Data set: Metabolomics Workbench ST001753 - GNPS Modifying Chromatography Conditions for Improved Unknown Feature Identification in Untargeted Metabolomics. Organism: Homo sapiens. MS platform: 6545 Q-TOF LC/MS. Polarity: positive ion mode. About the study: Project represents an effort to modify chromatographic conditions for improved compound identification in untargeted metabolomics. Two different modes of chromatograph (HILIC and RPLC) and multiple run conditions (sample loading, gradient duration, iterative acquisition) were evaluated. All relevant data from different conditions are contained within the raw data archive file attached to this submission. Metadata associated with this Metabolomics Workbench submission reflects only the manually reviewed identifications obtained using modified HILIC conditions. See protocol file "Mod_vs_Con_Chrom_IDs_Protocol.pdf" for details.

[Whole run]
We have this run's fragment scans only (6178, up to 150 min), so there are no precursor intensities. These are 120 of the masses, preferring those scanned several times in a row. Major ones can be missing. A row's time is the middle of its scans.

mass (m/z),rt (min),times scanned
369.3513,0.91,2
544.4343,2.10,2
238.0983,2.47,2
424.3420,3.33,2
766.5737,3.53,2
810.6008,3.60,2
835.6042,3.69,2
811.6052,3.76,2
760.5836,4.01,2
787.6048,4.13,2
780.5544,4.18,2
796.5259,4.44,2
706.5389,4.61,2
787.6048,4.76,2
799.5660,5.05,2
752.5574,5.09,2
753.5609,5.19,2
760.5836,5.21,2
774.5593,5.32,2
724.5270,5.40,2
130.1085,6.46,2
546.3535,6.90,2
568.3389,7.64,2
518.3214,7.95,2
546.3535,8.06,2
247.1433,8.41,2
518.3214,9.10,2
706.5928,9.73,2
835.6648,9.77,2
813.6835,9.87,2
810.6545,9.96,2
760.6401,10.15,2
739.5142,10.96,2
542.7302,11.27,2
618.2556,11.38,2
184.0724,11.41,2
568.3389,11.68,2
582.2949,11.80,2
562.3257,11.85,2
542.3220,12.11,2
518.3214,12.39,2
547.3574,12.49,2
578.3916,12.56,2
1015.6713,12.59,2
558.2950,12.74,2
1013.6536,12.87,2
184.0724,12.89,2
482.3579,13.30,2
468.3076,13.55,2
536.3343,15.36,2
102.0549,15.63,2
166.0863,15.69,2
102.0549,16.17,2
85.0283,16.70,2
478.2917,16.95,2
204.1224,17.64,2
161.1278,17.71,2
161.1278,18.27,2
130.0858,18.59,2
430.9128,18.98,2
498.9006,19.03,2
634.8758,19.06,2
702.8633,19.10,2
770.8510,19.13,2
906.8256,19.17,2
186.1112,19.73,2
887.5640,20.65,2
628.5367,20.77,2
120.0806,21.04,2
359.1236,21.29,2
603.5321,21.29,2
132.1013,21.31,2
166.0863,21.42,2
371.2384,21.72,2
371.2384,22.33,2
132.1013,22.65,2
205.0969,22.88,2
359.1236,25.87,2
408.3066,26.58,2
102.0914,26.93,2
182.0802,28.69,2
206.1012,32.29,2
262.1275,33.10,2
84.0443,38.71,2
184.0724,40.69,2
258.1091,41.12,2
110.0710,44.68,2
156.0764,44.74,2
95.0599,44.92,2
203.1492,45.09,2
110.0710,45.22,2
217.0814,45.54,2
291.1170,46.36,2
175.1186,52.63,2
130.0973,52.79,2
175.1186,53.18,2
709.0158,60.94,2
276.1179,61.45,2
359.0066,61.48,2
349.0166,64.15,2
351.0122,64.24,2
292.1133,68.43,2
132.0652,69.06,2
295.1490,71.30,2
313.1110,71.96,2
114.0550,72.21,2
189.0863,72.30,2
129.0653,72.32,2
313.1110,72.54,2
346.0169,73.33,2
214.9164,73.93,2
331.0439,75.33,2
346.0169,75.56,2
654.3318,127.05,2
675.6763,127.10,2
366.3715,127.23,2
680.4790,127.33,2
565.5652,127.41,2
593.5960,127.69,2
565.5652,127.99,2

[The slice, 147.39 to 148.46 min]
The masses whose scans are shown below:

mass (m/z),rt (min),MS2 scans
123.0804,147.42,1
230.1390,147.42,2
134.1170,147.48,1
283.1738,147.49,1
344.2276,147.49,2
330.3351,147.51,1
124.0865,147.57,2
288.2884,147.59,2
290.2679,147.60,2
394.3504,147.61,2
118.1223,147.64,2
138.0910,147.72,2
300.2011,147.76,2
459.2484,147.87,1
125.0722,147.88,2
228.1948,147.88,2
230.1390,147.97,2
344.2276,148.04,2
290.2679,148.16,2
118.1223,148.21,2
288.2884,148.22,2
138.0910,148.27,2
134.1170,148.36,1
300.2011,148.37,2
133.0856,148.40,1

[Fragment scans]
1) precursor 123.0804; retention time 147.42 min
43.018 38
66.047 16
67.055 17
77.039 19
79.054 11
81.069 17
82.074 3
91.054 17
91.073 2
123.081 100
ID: Composition C8H11O+; not identified further.
Annotated peaks:
43.018 C2H3O+ (loss of C6H8)
67.055 C5H7+ (loss of C3H4O)
77.039 C6H5+ (loss of C2H6O)
79.054 C6H7+ (loss of C2H4O)
81.069 C6H9+ (loss of C2H2O)
91.054 C7H7+ (loss of CH4O)
123.081 C8H11O+ precursor

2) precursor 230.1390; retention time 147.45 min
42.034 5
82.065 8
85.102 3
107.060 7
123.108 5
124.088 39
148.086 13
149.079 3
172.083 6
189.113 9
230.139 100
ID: Composition C12H16N5+; not identified further.

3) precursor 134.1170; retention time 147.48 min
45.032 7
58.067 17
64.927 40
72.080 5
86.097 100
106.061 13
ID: Ion formula probably C6H16NO2+. This spectrum alone may not be enough to confirm it.

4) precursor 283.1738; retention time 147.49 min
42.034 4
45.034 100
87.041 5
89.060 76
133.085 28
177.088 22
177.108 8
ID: Hexaethylene glycol, OCCOCCOCCOCCOCCOCCO; C12H26O7, [M+H]+. No standard was run. Class: Organooxygen compounds.
Chance of each structure for C12H26O7 [M+H]+:
Hexaethylene glycol, OCCOCCOCCOCCOCCOCCO, p=0.96
something else, p=0.04
Annotated peaks:
45.034 C2H5O+
89.060 C4H9O2+
133.085 C6H13O3+

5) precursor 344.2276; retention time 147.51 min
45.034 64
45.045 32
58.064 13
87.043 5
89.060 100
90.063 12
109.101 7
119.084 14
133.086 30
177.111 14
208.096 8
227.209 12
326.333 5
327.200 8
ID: heptaethylene glycol, OCCOCCOCCOCCOCCOCCOCCO; C14H30O8, [M+NH4]+. No standard was run. Class: Organooxygen compounds.
Chance of each structure for C14H30O8 [M+NH4]+:
heptaethylene glycol, OCCOCCOCCOCCOCCOCCOCCO, p=0.94
something else, p=0.06
Annotated peaks:
45.034 C2H5O+
89.060 C4H9O2+
109.101 C8H13+
119.084 C9H11+
133.086 C6H13O3+
177.111 C8H17O4+
327.200 C14H31O8+ (loss of NH3)

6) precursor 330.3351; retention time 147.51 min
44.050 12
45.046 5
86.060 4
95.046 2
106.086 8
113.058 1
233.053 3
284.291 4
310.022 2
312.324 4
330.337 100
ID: Composition C20H44NO2+; not identified further.
Annotated peaks:
44.050 C2H6N+
86.060 C4H8NO+
106.086 C4H12NO2+
312.324 C20H42NO+ (loss of H2O)
330.337 C20H44NO2+ precursor

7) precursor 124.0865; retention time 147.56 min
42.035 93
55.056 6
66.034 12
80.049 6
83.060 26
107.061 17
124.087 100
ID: Composition C6H10N3+; not identified further.
Annotated peaks:
42.035 C2H4N+ (loss of C4H6N2)
66.034 C4H4N+ (loss of C2H6N2)
80.049 C5H6N+ (loss of CH4N2)
83.060 C4H7N2+ (loss of C2H3N)
107.061 C6H7N2+ (loss of NH3)
124.087 C6H10N3+ precursor

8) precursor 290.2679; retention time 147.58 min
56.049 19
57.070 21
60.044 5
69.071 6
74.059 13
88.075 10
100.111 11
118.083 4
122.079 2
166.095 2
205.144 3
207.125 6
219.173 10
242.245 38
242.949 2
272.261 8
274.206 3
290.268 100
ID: Composition C16H36NO3+; not identified further. A better scan would help confirm this.

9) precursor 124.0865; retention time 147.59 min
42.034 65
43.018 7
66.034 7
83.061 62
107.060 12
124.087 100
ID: Composition C6H10N3+; not identified further.
Annotated peaks:
42.034 C2H4N+ (loss of C4H6N2)
66.034 C4H4N+ (loss of C2H6N2)
83.061 C4H7N2+ (loss of C2H3N)
107.060 C6H7N2+ (loss of NH3)
124.087 C6H10N3+ precursor

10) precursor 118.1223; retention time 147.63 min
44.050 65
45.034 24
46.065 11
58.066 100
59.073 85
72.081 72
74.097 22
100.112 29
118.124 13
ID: Tentative: N,N-Diethylethanolamine (C6H15NO, [M+H]+), CCN(CC)CCO, or a close isomer. Belongs to Organic nitrogen compounds > Organonitrogen compounds.
Annotated peaks:
44.050 C2H6N+ (loss of C4H10O)
45.034 C2H5O+ (loss of C4H11N)
46.065 C2H8N+ (loss of C4H8O)
58.066 C3H8N+ (loss of C3H8O)
72.081 C4H10N+ (loss of C2H6O)
74.097 C4H12N+ (loss of C2H4O)
100.112 C6H14N+ (loss of H2O)

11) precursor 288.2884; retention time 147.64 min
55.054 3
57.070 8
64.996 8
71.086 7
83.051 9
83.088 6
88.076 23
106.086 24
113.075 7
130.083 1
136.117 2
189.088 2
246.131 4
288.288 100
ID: Composition C17H38NO2+; not identified further.
Chance of each structure for C17H34O2 [M+NH4]+:
Methyl hexadecanoate, CCCCCCCCCCCCCCCC(=O)OC, p=0.29
FA 17:0, CCCCCCCCCCCCCCCCC(=O)O, p=0.14
something else, p=0.57
Annotated peaks:
55.054 C4H7+
57.070 C4H9+
71.086 C5H11+
88.076 C4H10NO+
106.086 C4H12NO2+
288.288 C17H38NO2+ precursor

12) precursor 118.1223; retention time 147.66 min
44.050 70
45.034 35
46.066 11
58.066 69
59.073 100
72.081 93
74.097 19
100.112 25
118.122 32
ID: [M+H]+ of C6H15NO, probably N,N-Diethylethanolamine, CCN(CC)CCO. Class: Organonitrogen compounds.
Chance of each structure for C6H15NO [M+H]+:
N,N-Diethylethanolamine, CCN(CC)CCO, p=0.80
something else, p=0.20
Annotated peaks:
44.050 C2H6N+ (loss of C4H10O)
45.034 C2H5O+ (loss of C4H11N)
58.066 C3H8N+ (loss of C3H8O)
72.081 C4H10N+ (loss of C2H6O)
74.097 C4H12N+ (loss of C2H4O)
100.112 C6H14N+ (loss of H2O)
118.122 C6H16NO+ precursor

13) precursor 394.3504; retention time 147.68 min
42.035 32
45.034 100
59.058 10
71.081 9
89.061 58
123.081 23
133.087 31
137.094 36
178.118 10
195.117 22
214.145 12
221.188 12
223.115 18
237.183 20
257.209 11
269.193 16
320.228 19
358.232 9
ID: Fragments with one fitting formula: 123.081 C8H11O+, 45.034 C2H5O+.

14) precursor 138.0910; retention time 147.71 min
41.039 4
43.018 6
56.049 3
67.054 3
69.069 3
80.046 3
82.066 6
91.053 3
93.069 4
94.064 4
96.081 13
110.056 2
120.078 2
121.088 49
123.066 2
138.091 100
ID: Composition C8H12NO+; not identified further.
Chance of each structure:
2,4,6-Trimethylpyridine 1-oxide, Cc1cc(C)[n+]([O-])c(C)c1 as [M+H]+, p=0.17
1-hydroxy-3,4,5-trimethylpyridin-1-ium, Cc1c[n+](O)cc(C)c1C as [M]+, p=0.09
1-hydroxy-2,3,4-trimethylpyridin-1-ium, Cc1cc[n+](O)c(C)c1C as [M]+, p=0.09
1-hydroxy-2,3,6-trimethylpyridin-1-ium, Cc1ccc(C)[n+](O)c1C as [M]+, p=0.08
2,4,5-trimethyl-1-oxidopyridin-1-ium, Cc1cc(C)[n+]([O-])cc1C as [M+H]+, p=0.04
something else, p=0.53
Annotated peaks:
41.039 C3H5+ (loss of C5H7NO)
43.018 C2H3O+ (loss of C6H9N)
56.049 C3H6N+ (loss of C5H6O)
67.054 C5H7+ (loss of C3H5NO)
93.069 C7H9+ (loss of CH3NO)
96.081 C6H10N+ (loss of C2H2O)
121.088 C8H11N+•
138.091 C8H12NO+ precursor

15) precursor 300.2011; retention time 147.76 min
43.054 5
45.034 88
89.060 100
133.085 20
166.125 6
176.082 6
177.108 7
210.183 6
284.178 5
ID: Hexaethylene glycol, OCCOCCOCCOCCOCCOCCO; C12H26O7, [M+NH4]+. No standard was run.
Chance of each structure for C12H26O7 [M+NH4]+:
Hexaethylene glycol, OCCOCCOCCOCCOCCOCCO, p=0.90
something else, p=0.10
Annotated peaks:
43.054 C3H7+
45.034 C2H5O+
89.060 C4H9O2+
133.085 C6H13O3+

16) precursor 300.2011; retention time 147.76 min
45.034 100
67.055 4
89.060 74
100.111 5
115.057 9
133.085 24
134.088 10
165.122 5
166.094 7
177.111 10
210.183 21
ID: [M+NH4]+ of C12H26O7, probably Hexaethylene glycol, OCCOCCOCCOCCOCCOCCO.
Chance of each structure for C12H26O7 [M+NH4]+:
Hexaethylene glycol, OCCOCCOCCOCCOCCOCCO, p=0.88
something else, p=0.12
Annotated peaks:
45.034 C2H5O+
67.055 C5H7+
89.060 C4H9O2+
133.085 C6H13O3+

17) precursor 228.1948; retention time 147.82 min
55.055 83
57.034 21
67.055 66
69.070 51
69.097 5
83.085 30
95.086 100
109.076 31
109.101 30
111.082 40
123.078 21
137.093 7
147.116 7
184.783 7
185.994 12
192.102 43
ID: Composition C13H26NO2+; not identified further. A better scan would help confirm this.
Annotated peaks:
55.055 C4H7+
57.034 C3H5O+
69.070 C5H9+
83.085 C6H11+
95.086 C7H11+
109.101 C8H13+
147.116 C11H15+

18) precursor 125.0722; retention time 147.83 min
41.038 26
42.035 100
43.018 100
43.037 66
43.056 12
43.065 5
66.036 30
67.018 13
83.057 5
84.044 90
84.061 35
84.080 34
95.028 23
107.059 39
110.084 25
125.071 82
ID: Fragments with one fitting formula: 84.044 C4H6NO+, 43.018 C2H3O+, 42.035 C2H4N+, 41.038 C3H5+.

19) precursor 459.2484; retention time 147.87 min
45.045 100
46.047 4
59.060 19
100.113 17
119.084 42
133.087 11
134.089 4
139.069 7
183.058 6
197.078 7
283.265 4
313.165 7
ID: Fragments with one fitting formula: 119.084 C9H11+, 100.113 C6H14N+, 59.060 C2H7N2+.

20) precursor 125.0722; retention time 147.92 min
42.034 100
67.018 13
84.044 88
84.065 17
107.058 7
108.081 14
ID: Composition C6H9N2O+; not identified further.
Annotated peaks:
42.034 C2H4N+ (loss of C4H5NO)
67.018 C4H3O+ (loss of C2H6N2)
84.044 C4H6NO+ (loss of C2H3N)

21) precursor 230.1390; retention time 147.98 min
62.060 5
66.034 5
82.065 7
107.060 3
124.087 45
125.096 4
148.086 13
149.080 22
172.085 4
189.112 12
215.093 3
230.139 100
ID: Composition C12H16N5+; not identified further. Class: Diazines.
Annotated peaks:
66.034 C4H4N+
82.065 C5H8N+
107.060 C6H7N2+
124.087 C6H10N3+
148.086 C8H10N3+ (loss of C4H6N2)
189.112 C10H13N4+ (loss of C2H3N)
230.139 C12H16N5+ precursor

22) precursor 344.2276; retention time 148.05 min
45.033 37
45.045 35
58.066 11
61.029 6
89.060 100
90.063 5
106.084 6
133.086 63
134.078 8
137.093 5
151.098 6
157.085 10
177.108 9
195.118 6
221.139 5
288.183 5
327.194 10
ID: Fragments with one fitting formula: 89.060 C4H9O2+, 61.029 C2H5O2+, 45.033 C2H5O+.

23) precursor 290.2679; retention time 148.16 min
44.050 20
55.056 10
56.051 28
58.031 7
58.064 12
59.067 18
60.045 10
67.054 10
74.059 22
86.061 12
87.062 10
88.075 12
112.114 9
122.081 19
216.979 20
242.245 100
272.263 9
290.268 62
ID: Composition C16H36NO3+; not identified further. A better scan would help confirm this.

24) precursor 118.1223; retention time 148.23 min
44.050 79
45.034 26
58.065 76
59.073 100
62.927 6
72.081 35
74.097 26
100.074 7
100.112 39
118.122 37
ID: [M+H]+ of C6H15NO, probably N,N-Diethylethanolamine, CCN(CC)CCO. Class: Organonitrogen compounds.
Chance of each structure for C6H15NO [M+H]+:
N,N-Diethylethanolamine, CCN(CC)CCO, p=0.80
something else, p=0.20
Annotated peaks:
44.050 C2H6N+ (loss of C4H10O)
45.034 C2H5O+ (loss of C4H11N)
58.065 C3H8N+ (loss of C3H8O)
72.081 C4H10N+ (loss of C2H6O)
74.097 C4H12N+ (loss of C2H4O)
100.112 C6H14N+ (loss of H2O)
118.122 C6H16NO+ precursor

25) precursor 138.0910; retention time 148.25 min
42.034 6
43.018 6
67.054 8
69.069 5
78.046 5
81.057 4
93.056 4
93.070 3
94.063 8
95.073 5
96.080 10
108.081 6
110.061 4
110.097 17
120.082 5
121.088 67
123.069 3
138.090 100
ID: C8H12NO+; most likely C8H11NO as [M+H]+. No structure assigned.
Chance of each structure:
2,4,6-Trimethylpyridine 1-oxide, Cc1cc(C)[n+]([O-])c(C)c1 as [M+H]+, p=0.25
1-hydroxy-2,4,5-trimethylpyridin-1-ium, Cc1cc(C)[n+](O)cc1C as [M]+, p=0.13
1-hydroxy-2,3,6-trimethylpyridin-1-ium, Cc1ccc(C)[n+](O)c1C as [M]+, p=0.09
1-hydroxy-2,3,4-trimethylpyridin-1-ium, Cc1cc[n+](O)c(C)c1C as [M]+, p=0.07
2,3,5-trimethyl-1-oxidopyridin-1-ium, Cc1cc(C)c(C)[n+]([O-])c1 as [M+H]+, p=0.04
something else, p=0.42
Annotated peaks:
42.034 C2H4N+ (loss of C6H8O)
43.018 C2H3O+ (loss of C6H9N)
67.054 C5H7+ (loss of C3H5NO)
69.069 C5H9+ (loss of C3H3NO)
93.070 C7H9+ (loss of CH3NO)
96.080 C6H10N+ (loss of C2H2O)
108.081 C7H10N+ (loss of CH2O)
110.097 C7H12N+ (loss of CO)
121.088 C8H11N+•
138.090 C8H12NO+ precursor

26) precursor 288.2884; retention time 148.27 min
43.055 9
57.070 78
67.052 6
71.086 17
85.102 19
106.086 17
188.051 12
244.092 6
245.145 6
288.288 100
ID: Composition C17H38NO2+; not identified further.
Annotated peaks:
43.055 C3H7+
57.070 C4H9+
71.086 C5H11+
85.102 C6H13+
288.288 C17H38NO2+ precursor

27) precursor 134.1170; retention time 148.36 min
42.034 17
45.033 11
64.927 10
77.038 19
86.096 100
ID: C6H16NO2+; most likely C6H15NO2 as [M+H]+. No structure assigned.
Annotated peaks:
42.034 C2H4N+
45.033 C2H5O+ (loss of C4H11NO)
86.096 C5H12N+ (loss of CH4O2)

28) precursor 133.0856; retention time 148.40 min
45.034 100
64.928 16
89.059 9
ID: Composition C6H13O3+; not identified further. Possibly formed in the source.
Annotated peaks:
45.034 C2H5O+ (loss of C4H8O2)
89.059 C4H9O2+ (loss of C2H4O)

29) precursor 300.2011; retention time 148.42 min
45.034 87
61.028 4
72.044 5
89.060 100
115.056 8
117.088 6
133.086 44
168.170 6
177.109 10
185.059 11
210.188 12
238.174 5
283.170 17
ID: [M+NH4]+ of C12H26O7, probably Hexaethylene glycol, OCCOCCOCCOCCOCCOCCO.
Chance of each structure for C12H26O7 [M+NH4]+:
Hexaethylene glycol, OCCOCCOCCOCCOCCOCCO, p=0.89
something else, p=0.11
Annotated peaks:
45.034 C2H5O+
61.028 C2H5O2+
89.060 C4H9O2+
133.086 C6H13O3+

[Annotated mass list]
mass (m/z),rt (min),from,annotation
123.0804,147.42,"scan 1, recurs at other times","C8H11O+ (perhaps background, or a peak's tail)"
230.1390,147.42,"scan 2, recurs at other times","probably C12H16N5+ (perhaps background, or a peak's tail)"
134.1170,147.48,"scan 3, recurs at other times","tentatively C6H16NO2+ (perhaps background, or a peak's tail)"
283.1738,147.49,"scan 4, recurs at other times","Hexaethylene glycol, C12H26O7 [M+H]+, usually a lab contaminant (perhaps background, or a peak's tail)"
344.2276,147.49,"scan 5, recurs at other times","heptaethylene glycol, C14H30O8 [M+NH4]+, usually a lab contaminant (perhaps background, or a peak's tail)"
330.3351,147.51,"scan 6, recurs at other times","C20H44NO2+ (perhaps background, or a peak's tail)"
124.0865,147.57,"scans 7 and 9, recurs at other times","C6H10N3+ (perhaps background, or a peak's tail)"
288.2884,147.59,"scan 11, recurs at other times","C17H38NO2+ (perhaps background, or a peak's tail)"
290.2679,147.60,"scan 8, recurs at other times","probably C16H36NO3+ (perhaps background, or a peak's tail)"
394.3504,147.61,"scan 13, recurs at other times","unknown (perhaps background, or a peak's tail)"
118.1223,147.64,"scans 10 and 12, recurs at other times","likely N,N-Diethylethanolamine, C6H15NO [M+H]+, usually a lab contaminant (perhaps background, or a peak's tail)"
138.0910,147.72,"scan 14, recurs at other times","C8H12NO+ (perhaps background, or a peak's tail)"
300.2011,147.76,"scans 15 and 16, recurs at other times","Hexaethylene glycol, C12H26O7 [M+NH4]+, usually a lab contaminant (perhaps background, or a peak's tail)"
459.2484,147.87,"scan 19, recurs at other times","unknown (perhaps background, or a peak's tail)"
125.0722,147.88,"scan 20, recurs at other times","C6H9N2O+ (perhaps background, or a peak's tail)"
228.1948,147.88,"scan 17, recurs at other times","probably C13H26NO2+ (perhaps background, or a peak's tail)"
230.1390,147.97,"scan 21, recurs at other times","C12H16N5+ (perhaps background, or a peak's tail)"
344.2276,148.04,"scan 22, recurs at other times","unknown (perhaps background, or a peak's tail)"
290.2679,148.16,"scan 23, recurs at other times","probably C16H36NO3+ (perhaps background, or a peak's tail)"
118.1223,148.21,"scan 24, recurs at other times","likely N,N-Diethylethanolamine, C6H15NO [M+H]+, usually a lab contaminant (perhaps background, or a peak's tail)"
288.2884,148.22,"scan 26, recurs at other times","C17H38NO2+ (perhaps background, or a peak's tail)"
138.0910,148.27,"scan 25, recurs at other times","probably C8H11NO [M+H]+ (perhaps background, or a peak's tail)"
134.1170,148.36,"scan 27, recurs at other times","probably C6H15NO2 [M+H]+ (perhaps background, or a peak's tail)"
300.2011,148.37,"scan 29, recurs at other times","likely Hexaethylene glycol, C12H26O7 [M+NH4]+, usually a lab contaminant (perhaps background, or a peak's tail)"
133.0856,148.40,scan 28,C6H13O3+